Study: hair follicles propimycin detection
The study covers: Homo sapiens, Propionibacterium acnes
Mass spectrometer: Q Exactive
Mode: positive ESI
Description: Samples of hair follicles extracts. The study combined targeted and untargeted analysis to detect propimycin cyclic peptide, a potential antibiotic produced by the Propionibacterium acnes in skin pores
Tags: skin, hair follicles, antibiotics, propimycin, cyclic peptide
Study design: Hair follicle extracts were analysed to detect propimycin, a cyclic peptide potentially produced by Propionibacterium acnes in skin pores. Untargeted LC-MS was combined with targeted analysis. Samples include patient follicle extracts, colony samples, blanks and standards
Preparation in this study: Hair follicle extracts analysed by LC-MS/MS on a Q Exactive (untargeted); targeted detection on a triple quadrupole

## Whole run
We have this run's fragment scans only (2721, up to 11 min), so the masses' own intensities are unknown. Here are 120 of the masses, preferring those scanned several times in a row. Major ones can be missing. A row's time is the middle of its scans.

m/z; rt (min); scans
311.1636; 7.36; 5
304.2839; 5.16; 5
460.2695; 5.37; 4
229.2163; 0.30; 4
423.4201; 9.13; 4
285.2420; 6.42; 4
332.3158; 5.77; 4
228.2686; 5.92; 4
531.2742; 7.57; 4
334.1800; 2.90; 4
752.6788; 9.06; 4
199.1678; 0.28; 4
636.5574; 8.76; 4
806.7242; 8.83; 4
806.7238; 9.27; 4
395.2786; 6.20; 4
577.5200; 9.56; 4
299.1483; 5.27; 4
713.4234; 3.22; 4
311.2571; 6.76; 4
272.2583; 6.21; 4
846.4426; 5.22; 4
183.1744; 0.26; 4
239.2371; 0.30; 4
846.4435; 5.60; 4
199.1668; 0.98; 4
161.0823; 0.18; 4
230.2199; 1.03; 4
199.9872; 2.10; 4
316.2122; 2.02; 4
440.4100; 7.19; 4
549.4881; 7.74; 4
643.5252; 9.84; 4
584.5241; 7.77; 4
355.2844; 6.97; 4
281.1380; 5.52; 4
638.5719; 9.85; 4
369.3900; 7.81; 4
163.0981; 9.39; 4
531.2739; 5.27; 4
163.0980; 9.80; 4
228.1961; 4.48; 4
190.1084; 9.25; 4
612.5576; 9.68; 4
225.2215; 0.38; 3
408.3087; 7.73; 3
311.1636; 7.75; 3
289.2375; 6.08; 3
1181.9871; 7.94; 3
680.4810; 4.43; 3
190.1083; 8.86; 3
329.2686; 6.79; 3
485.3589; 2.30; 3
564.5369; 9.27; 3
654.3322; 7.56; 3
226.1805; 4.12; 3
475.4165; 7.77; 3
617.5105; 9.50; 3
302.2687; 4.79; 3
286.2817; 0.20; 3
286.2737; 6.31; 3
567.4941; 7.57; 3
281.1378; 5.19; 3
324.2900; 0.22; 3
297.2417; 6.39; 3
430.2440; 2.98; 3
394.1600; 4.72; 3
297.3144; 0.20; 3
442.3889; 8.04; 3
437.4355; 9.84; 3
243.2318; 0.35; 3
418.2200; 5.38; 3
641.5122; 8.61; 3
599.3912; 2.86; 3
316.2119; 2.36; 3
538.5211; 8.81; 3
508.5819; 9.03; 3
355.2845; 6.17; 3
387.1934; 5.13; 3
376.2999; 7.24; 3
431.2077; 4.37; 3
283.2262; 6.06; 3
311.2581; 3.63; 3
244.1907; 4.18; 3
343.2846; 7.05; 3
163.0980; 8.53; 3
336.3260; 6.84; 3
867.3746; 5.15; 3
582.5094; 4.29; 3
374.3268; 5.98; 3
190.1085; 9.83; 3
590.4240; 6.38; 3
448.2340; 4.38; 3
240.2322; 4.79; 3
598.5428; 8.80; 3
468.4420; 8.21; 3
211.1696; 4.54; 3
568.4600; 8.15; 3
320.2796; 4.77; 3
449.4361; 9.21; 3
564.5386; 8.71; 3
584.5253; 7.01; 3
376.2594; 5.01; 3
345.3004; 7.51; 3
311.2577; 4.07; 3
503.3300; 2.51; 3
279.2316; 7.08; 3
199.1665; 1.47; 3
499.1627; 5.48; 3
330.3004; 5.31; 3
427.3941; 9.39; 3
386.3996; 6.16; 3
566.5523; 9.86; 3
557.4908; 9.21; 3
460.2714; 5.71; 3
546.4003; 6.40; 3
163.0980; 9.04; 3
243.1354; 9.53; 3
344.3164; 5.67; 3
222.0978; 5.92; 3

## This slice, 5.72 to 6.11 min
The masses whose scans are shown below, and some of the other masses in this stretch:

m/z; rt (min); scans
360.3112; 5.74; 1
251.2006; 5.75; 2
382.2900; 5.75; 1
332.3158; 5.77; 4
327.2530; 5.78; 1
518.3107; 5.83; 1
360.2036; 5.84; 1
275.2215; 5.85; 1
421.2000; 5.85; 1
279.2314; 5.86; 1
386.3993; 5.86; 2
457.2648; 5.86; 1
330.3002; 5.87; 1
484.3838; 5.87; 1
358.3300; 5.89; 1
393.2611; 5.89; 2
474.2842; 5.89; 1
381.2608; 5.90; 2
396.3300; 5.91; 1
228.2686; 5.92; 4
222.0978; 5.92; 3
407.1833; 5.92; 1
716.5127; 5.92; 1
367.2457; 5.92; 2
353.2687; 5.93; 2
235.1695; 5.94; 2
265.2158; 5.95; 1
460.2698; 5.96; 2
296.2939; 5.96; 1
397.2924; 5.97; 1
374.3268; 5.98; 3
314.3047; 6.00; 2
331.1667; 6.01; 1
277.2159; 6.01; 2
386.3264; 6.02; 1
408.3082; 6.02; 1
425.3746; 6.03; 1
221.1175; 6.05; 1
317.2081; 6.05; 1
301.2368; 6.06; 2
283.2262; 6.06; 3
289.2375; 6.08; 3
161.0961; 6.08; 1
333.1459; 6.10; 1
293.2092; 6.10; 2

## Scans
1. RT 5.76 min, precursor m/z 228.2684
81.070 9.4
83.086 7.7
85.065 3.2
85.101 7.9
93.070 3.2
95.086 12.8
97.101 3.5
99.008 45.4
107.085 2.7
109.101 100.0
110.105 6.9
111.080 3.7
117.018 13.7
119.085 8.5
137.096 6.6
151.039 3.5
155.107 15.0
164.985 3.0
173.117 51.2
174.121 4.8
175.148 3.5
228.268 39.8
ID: Composition C15H34N+; not identified further.

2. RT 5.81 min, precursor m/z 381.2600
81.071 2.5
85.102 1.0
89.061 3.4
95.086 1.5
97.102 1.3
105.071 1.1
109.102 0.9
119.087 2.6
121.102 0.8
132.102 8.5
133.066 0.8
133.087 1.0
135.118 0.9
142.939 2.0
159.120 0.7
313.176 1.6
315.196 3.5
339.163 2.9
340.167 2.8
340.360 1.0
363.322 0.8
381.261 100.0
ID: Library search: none. Formula: undetermined. Small ions: 132.102 C6H14NO2+, 109.102 C8H13+, 97.102 C7H13+, 95.086 C7H11+, 89.061 C4H9O2+, 85.102 C6H13+, 81.071 C6H9+. Often a marker: 89.061 (polyethylene glycol unit); isomers are possible.

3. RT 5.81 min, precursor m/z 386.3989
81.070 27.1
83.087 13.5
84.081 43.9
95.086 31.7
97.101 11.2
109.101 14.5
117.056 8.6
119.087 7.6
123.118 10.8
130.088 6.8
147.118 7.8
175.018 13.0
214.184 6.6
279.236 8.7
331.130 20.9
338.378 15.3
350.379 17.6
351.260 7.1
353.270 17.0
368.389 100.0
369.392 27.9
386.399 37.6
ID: Composition C24H52NO2+; not identified further.
Peak assignments:
- 81.070 C6H9+
- 84.081 C5H10N+
- 95.086 C7H11+
- 97.101 C7H13+
- 109.101 C8H13+
- 338.378 C23H48N+
- 350.379 C24H48N+
- 368.389 C24H50NO+
- 386.399 C24H52NO2+ precursor

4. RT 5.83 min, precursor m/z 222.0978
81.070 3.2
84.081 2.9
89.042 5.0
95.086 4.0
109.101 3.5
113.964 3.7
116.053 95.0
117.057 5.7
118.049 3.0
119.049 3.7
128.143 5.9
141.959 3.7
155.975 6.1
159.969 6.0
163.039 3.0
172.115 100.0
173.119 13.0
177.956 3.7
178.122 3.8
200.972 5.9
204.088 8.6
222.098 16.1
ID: Best ion formula, uncertain: C9H20NOS2+. The call may need more than this one scan.
Possible structures for C9H19NOS2 [M+H]+ (probability):
- hydroxy N,N-dibutylcarbamodithioate, CCCCN(CCCC)C(=S)SO (42%)
- other (58%)
Peak assignments:
- 89.042 C4H9S+
- 95.086 C7H11+
- 116.053 C5H10NS+
- 128.143 C8H18N+
- 172.115 C9H18NS+
- 204.088 C9H18NS2+
- 222.098 C9H20NOS2+ precursor

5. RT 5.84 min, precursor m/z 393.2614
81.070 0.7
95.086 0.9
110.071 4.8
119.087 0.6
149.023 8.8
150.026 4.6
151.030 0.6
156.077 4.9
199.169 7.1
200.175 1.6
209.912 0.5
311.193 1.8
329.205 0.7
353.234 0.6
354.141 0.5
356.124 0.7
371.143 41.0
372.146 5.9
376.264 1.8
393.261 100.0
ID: Best ion formula, uncertain: C21H38NaO5+. Another ion of the same compound would help confirm this.

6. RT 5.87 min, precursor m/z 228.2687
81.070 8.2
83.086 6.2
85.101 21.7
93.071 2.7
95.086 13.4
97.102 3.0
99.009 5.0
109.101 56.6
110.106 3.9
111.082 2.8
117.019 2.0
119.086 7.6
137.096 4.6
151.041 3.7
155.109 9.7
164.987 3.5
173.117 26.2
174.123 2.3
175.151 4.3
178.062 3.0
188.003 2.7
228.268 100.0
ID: Composition C15H34N+; not identified further.

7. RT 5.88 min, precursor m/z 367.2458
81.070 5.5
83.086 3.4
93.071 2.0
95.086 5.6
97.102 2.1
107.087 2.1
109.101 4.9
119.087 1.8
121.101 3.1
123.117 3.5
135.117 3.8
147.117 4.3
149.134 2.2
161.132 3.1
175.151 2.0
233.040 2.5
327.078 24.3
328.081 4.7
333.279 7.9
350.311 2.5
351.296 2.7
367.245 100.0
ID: Best ion formula, uncertain: C19H36NaO5+. A better scan would help confirm this.

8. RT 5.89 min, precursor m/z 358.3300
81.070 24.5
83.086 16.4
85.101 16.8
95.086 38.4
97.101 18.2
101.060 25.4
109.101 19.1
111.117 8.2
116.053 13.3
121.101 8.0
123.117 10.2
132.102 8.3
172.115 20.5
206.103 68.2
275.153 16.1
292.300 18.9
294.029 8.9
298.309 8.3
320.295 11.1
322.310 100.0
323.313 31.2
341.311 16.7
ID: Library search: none. Formula: undetermined. Losses from the precursor: 2 H2O to 322.310. Small ions: 111.117 C8H15+, 109.101 C8H13+, 101.060 C5H9O2+, 97.101 C7H13+, 95.086 C7H11+, 85.101 C6H13+, 83.086 C6H11+, 81.070 C6H9+.

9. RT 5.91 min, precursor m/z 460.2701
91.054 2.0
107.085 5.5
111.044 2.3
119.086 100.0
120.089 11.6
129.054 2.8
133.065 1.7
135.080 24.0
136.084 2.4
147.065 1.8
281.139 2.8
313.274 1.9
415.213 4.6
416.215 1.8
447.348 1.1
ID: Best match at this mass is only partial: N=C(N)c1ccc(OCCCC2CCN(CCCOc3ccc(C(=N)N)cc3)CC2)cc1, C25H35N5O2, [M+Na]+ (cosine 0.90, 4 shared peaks). Formula: undetermined. Small ions: 119.086 C9H11+, 107.085 C8H11+.

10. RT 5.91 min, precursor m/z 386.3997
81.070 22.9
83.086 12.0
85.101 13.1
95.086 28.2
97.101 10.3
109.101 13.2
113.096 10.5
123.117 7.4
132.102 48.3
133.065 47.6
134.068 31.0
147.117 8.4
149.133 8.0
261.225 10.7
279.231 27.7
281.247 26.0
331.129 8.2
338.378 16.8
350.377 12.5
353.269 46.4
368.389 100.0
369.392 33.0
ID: Best ion formula, uncertain: C24H52NO2+. A better scan would help confirm this.
Peak assignments:
- 81.070 C6H9+
- 83.086 C6H11+
- 85.101 C6H13+
- 95.086 C7H11+
- 97.101 C7H13+
- 109.101 C8H13+
- 113.096 C7H13O+
- 132.102 C6H14NO2+
- 338.378 C23H48N+
- 350.377 C24H48N+
- 368.389 C24H50NO+

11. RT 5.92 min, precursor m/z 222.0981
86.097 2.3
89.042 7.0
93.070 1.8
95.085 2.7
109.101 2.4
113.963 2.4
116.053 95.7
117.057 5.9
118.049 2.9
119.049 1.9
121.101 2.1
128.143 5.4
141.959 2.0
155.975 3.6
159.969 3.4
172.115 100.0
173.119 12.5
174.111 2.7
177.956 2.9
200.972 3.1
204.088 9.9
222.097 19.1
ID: Best ion formula, uncertain: C9H20NOS2+. The call may need more than this one scan.
Possible structures for C9H19NOS2 [M+H]+ (probability):
- hydroxy N,N-dibutylcarbamodithioate, CCCCN(CCCC)C(=S)SO (42%)
- other (58%)
Peak assignments:
- 89.042 C4H9S+
- 116.053 C5H10NS+
- 128.143 C8H18N+
- 172.115 C9H18NS+
- 204.088 C9H18NS2+
- 222.097 C9H20NOS2+ precursor

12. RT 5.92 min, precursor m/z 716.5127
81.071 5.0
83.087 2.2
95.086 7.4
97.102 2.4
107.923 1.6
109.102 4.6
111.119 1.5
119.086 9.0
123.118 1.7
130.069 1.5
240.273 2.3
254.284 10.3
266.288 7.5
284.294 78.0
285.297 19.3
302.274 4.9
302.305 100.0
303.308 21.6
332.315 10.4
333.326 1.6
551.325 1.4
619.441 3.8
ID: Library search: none. Ranked ion formulas (unconfirmed): C39H74NO8S+, score 0.27; C42H70NO8+, score 0.11. Small ions: 119.086 C9H11+, 95.086 C7H11+, 81.071 C6H9+.

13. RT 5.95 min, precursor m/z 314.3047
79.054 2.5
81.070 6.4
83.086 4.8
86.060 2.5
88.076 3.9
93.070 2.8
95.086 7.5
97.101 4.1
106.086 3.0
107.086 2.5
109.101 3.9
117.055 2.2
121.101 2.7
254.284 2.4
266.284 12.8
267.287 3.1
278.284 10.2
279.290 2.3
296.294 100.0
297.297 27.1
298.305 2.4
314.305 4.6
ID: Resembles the [M+H]+ spectrum of SPB 18:0;O (m/z 286.3104); the precursor differs by +CO. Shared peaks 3, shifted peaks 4. So [M+H]+ of C19H39NO2. The link is tentative.
Peak assignments:
- 83.086 C6H11+
- 97.101 C7H13+
- 296.294 C19H38NO+
- 314.305 C19H40NO2+ precursor

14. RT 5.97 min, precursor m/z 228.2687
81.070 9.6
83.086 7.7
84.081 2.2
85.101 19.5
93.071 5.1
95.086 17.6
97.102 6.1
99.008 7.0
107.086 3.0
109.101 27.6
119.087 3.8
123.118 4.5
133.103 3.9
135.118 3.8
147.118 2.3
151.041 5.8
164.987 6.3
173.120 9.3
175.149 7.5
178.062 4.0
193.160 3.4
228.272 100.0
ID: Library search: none. Ranked ion formulas (unconfirmed): C15H34N+, score 0.47. Small ions: 85.101 C6H13+.

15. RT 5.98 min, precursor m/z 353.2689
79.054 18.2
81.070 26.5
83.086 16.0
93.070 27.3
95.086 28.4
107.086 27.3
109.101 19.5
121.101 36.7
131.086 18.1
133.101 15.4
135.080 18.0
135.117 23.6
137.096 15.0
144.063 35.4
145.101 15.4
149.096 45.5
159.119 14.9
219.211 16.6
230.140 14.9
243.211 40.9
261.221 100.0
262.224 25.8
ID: A weak lead: MG 18:3, C21H36O4, [M+H]+.
Peak assignments:
- 79.054 C6H7+
- 81.070 C6H9+
- 83.086 C6H11+
- 93.070 C7H9+
- 95.086 C7H11+
- 107.086 C8H11+
- 109.101 C8H13+
- 131.086 C10H11+
- 133.101 C10H13+
- 135.080 C9H11O+
- 137.096 C9H13O+
- 145.101 C11H13+
- 149.096 C10H13O+
- 219.211 C16H27+
- 243.211 C18H27+
- 261.221 C18H29O+

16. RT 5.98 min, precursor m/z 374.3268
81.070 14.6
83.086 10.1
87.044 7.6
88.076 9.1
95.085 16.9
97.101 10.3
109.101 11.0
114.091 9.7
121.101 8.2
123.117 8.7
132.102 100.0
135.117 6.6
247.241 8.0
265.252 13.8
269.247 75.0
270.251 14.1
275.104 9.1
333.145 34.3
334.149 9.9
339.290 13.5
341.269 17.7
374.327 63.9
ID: Best ion formula, uncertain: C21H44NO4+.
Peak assignments:
- 81.070 C6H9+
- 83.086 C6H11+
- 87.044 C4H7O2+
- 88.076 C4H10NO+
- 95.085 C7H11+
- 97.101 C7H13+
- 109.101 C8H13+
- 114.091 C6H12NO+
- 132.102 C6H14NO2+
- 247.241 C18H31+
- 265.252 C18H33O+
- 269.247 C17H33O2+
- 339.290 C21H39O3+
- 374.327 C21H44NO4+ precursor

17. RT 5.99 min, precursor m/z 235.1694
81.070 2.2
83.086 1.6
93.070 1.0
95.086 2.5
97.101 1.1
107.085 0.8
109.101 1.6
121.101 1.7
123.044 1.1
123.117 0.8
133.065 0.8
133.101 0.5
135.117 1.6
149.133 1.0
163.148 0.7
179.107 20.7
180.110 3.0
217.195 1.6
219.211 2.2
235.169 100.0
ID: Likely formula C15H22O2 ([M+H]+, ion C15H23O2+).
Possible structures for C15H22O2 [M+H]+ (probability):
- 3,5-Ditert-butyl-4-hydroxybenzaldehyde, CC(C)(C)c1cc(C=O)cc(C(C)(C)C)c1O (44%)
- 3,5-Di-tert-butylsalicylaldehyde, CC(C)(C)c1cc(C=O)c(O)c(C(C)(C)C)c1 (25%)
- other (31%)
Peak assignments:
- 81.070 C6H9+
- 83.086 C6H11+
- 93.070 C7H9+
- 95.086 C7H11+
- 97.101 C7H13+
- 109.101 C8H13+
- 123.044 C7H7O2+
- 179.107 C11H15O2+
- 235.169 C15H23O2+ precursor

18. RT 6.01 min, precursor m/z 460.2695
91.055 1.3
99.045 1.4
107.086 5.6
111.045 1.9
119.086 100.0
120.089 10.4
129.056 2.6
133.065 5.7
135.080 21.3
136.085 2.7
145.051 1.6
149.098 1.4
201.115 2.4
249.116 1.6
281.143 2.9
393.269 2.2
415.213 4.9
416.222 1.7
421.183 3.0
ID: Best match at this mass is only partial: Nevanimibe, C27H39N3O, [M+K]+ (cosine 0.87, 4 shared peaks). Formula: undetermined. Small ions: 119.086 C9H11+, 107.086 C8H11+.

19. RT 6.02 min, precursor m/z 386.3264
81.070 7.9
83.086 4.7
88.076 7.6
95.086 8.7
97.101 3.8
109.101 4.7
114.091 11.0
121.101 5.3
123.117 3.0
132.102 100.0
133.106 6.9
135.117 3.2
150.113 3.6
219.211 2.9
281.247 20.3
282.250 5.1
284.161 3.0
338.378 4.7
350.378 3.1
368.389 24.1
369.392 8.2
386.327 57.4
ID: Composition C22H44NO4+; not identified further.
Peak assignments:
- 81.070 C6H9+
- 83.086 C6H11+
- 88.076 C4H10NO+
- 95.086 C7H11+
- 109.101 C8H13+
- 114.091 C6H12NO+
- 132.102 C6H14NO2+
- 281.247 C18H33O2+
- 386.327 C22H44NO4+ precursor

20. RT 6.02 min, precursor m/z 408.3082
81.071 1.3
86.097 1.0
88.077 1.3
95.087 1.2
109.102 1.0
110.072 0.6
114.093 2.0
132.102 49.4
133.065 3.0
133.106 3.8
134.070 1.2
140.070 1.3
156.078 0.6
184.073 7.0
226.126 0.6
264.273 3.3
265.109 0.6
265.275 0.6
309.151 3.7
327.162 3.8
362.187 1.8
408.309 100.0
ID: Likely formula C22H43NO4 ([M+Na]+, ion C22H43NNaO4+). Likely class: Fatty Acyls. Another ion of the same compound would help confirm this.
Peak assignments:
- 132.102 C6H14NO2+
- 133.065 C9H9O+
- 408.309 C22H43NNaO4+ precursor

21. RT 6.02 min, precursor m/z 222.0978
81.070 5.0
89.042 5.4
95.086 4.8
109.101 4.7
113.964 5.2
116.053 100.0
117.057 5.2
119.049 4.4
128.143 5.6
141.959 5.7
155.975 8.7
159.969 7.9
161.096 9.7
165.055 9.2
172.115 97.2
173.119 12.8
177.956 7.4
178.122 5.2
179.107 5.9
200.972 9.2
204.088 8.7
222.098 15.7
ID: Best ion formula, uncertain: C9H20NOS2+. The call may need more than this one scan.
Possible structures for C9H19NOS2 [M+H]+ (probability):
- hydroxy N,N-dibutylcarbamodithioate, CCCCN(CCCC)C(=S)SO (42%)
- other (58%)
Peak assignments:
- 81.070 C6H9+
- 89.042 C4H9S+
- 95.086 C7H11+
- 109.101 C8H13+
- 116.053 C5H10NS+
- 128.143 C8H18N+
- 172.115 C9H18NS+
- 204.088 C9H18NS2+
- 222.098 C9H20NOS2+ precursor

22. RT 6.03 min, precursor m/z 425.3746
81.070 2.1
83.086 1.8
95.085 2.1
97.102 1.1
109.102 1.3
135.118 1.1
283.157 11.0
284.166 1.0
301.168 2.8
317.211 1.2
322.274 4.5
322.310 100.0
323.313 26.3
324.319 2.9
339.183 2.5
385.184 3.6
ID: Best ion formula, uncertain: C25H49N2O3+. Another ion of the same compound would help confirm this.
Peak assignments:
- 322.274 C20H36NO2+
- 322.310 C21H40NO+

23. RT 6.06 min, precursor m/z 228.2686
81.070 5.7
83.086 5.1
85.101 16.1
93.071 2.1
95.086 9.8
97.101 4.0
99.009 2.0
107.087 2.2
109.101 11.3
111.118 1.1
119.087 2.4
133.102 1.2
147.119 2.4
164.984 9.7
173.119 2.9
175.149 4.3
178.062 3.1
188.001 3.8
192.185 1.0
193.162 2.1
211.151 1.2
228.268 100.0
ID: Composition C15H34N+; not identified further.

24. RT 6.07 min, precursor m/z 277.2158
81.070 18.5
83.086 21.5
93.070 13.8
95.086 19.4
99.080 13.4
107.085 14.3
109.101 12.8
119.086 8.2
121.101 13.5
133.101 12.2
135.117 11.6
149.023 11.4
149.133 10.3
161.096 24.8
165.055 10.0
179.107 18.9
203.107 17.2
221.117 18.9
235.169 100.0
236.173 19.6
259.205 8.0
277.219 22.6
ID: Composition C18H29O2+; not identified further.
Peak assignments:
- 81.070 C6H9+
- 83.086 C6H11+
- 93.070 C7H9+
- 95.086 C7H11+
- 99.080 C6H11O+
- 107.085 C8H11+
- 109.101 C8H13+
- 119.086 C9H11+
- 133.101 C10H13+
- 161.096 C11H13O+
- 179.107 C11H15O2+
- 235.169 C15H23O2+
- 259.205 C18H27O+
- 277.219 C18H29O2+ precursor

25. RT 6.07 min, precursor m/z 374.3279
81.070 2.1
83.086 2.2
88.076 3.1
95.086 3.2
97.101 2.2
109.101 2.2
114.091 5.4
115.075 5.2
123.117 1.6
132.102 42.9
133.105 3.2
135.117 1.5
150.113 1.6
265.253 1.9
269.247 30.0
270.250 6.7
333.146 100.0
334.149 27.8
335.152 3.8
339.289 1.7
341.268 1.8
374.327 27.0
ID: Best ion formula, uncertain: C21H44NO4+. Some main peaks are unassigned, so the spectrum may be mixed.

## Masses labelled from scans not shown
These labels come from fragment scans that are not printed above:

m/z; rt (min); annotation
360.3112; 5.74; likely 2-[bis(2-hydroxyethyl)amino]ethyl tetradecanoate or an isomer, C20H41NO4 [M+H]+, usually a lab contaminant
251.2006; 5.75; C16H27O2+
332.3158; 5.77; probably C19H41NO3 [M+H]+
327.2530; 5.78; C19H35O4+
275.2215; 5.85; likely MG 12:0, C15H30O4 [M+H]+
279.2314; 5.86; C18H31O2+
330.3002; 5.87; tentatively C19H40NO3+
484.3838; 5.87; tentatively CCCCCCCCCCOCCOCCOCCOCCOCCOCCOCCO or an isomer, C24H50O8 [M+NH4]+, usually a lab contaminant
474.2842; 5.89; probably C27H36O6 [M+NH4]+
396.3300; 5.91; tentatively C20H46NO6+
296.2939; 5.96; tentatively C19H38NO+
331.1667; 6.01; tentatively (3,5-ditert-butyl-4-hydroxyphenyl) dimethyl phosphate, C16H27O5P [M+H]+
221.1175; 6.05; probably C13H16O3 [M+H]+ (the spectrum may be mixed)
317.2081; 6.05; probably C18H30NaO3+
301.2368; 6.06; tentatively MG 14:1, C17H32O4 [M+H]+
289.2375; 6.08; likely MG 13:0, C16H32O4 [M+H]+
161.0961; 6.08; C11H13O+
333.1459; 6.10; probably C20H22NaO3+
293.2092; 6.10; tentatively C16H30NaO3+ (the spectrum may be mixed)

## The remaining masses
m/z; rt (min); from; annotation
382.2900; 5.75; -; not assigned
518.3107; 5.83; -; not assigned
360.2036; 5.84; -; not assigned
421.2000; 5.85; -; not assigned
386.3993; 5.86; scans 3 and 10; C24H52NO2+
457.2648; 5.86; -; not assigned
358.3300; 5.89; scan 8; not assigned
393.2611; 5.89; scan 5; tentatively C21H38NaO5+
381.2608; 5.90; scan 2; not assigned
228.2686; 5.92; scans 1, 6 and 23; probably C15H34N+
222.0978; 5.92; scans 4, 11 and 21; tentatively C9H20NOS2+
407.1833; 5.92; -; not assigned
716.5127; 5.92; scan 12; not assigned
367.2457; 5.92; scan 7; tentatively C19H36NaO5+
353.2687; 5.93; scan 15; tentatively MG 18:3, C21H36O4 [M+H]+
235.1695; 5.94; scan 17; probably C15H22O2 [M+H]+
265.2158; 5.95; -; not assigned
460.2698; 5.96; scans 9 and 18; not assigned
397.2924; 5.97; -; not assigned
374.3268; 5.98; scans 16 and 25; tentatively C21H44NO4+
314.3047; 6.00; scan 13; probably C19H39NO2 [M+H]+
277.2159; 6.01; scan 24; C18H29O2+
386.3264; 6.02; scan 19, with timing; probably [M+H]+ of the molecule that gives 408.3082 (C22H43NO4)
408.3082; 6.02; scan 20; probably C22H43NO4 [M+Na]+
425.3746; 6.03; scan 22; tentatively C25H49N2O3+
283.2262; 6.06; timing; probably [M+H-H2O]+ of the molecule that gives 301.2368 (tentatively MG 14:1)

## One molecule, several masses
- At 6.02 min, 2 masses probably come from one molecule, C22H43NO4: 408.3082 [M+Na]+ and 386.3264 [M+H]+.
- At 6.06 min, 2 masses probably come from one molecule, tentatively MG 14:1 (C17H32O4): 301.2368 [M+H]+ and 283.2262 [M+H-H2O]+.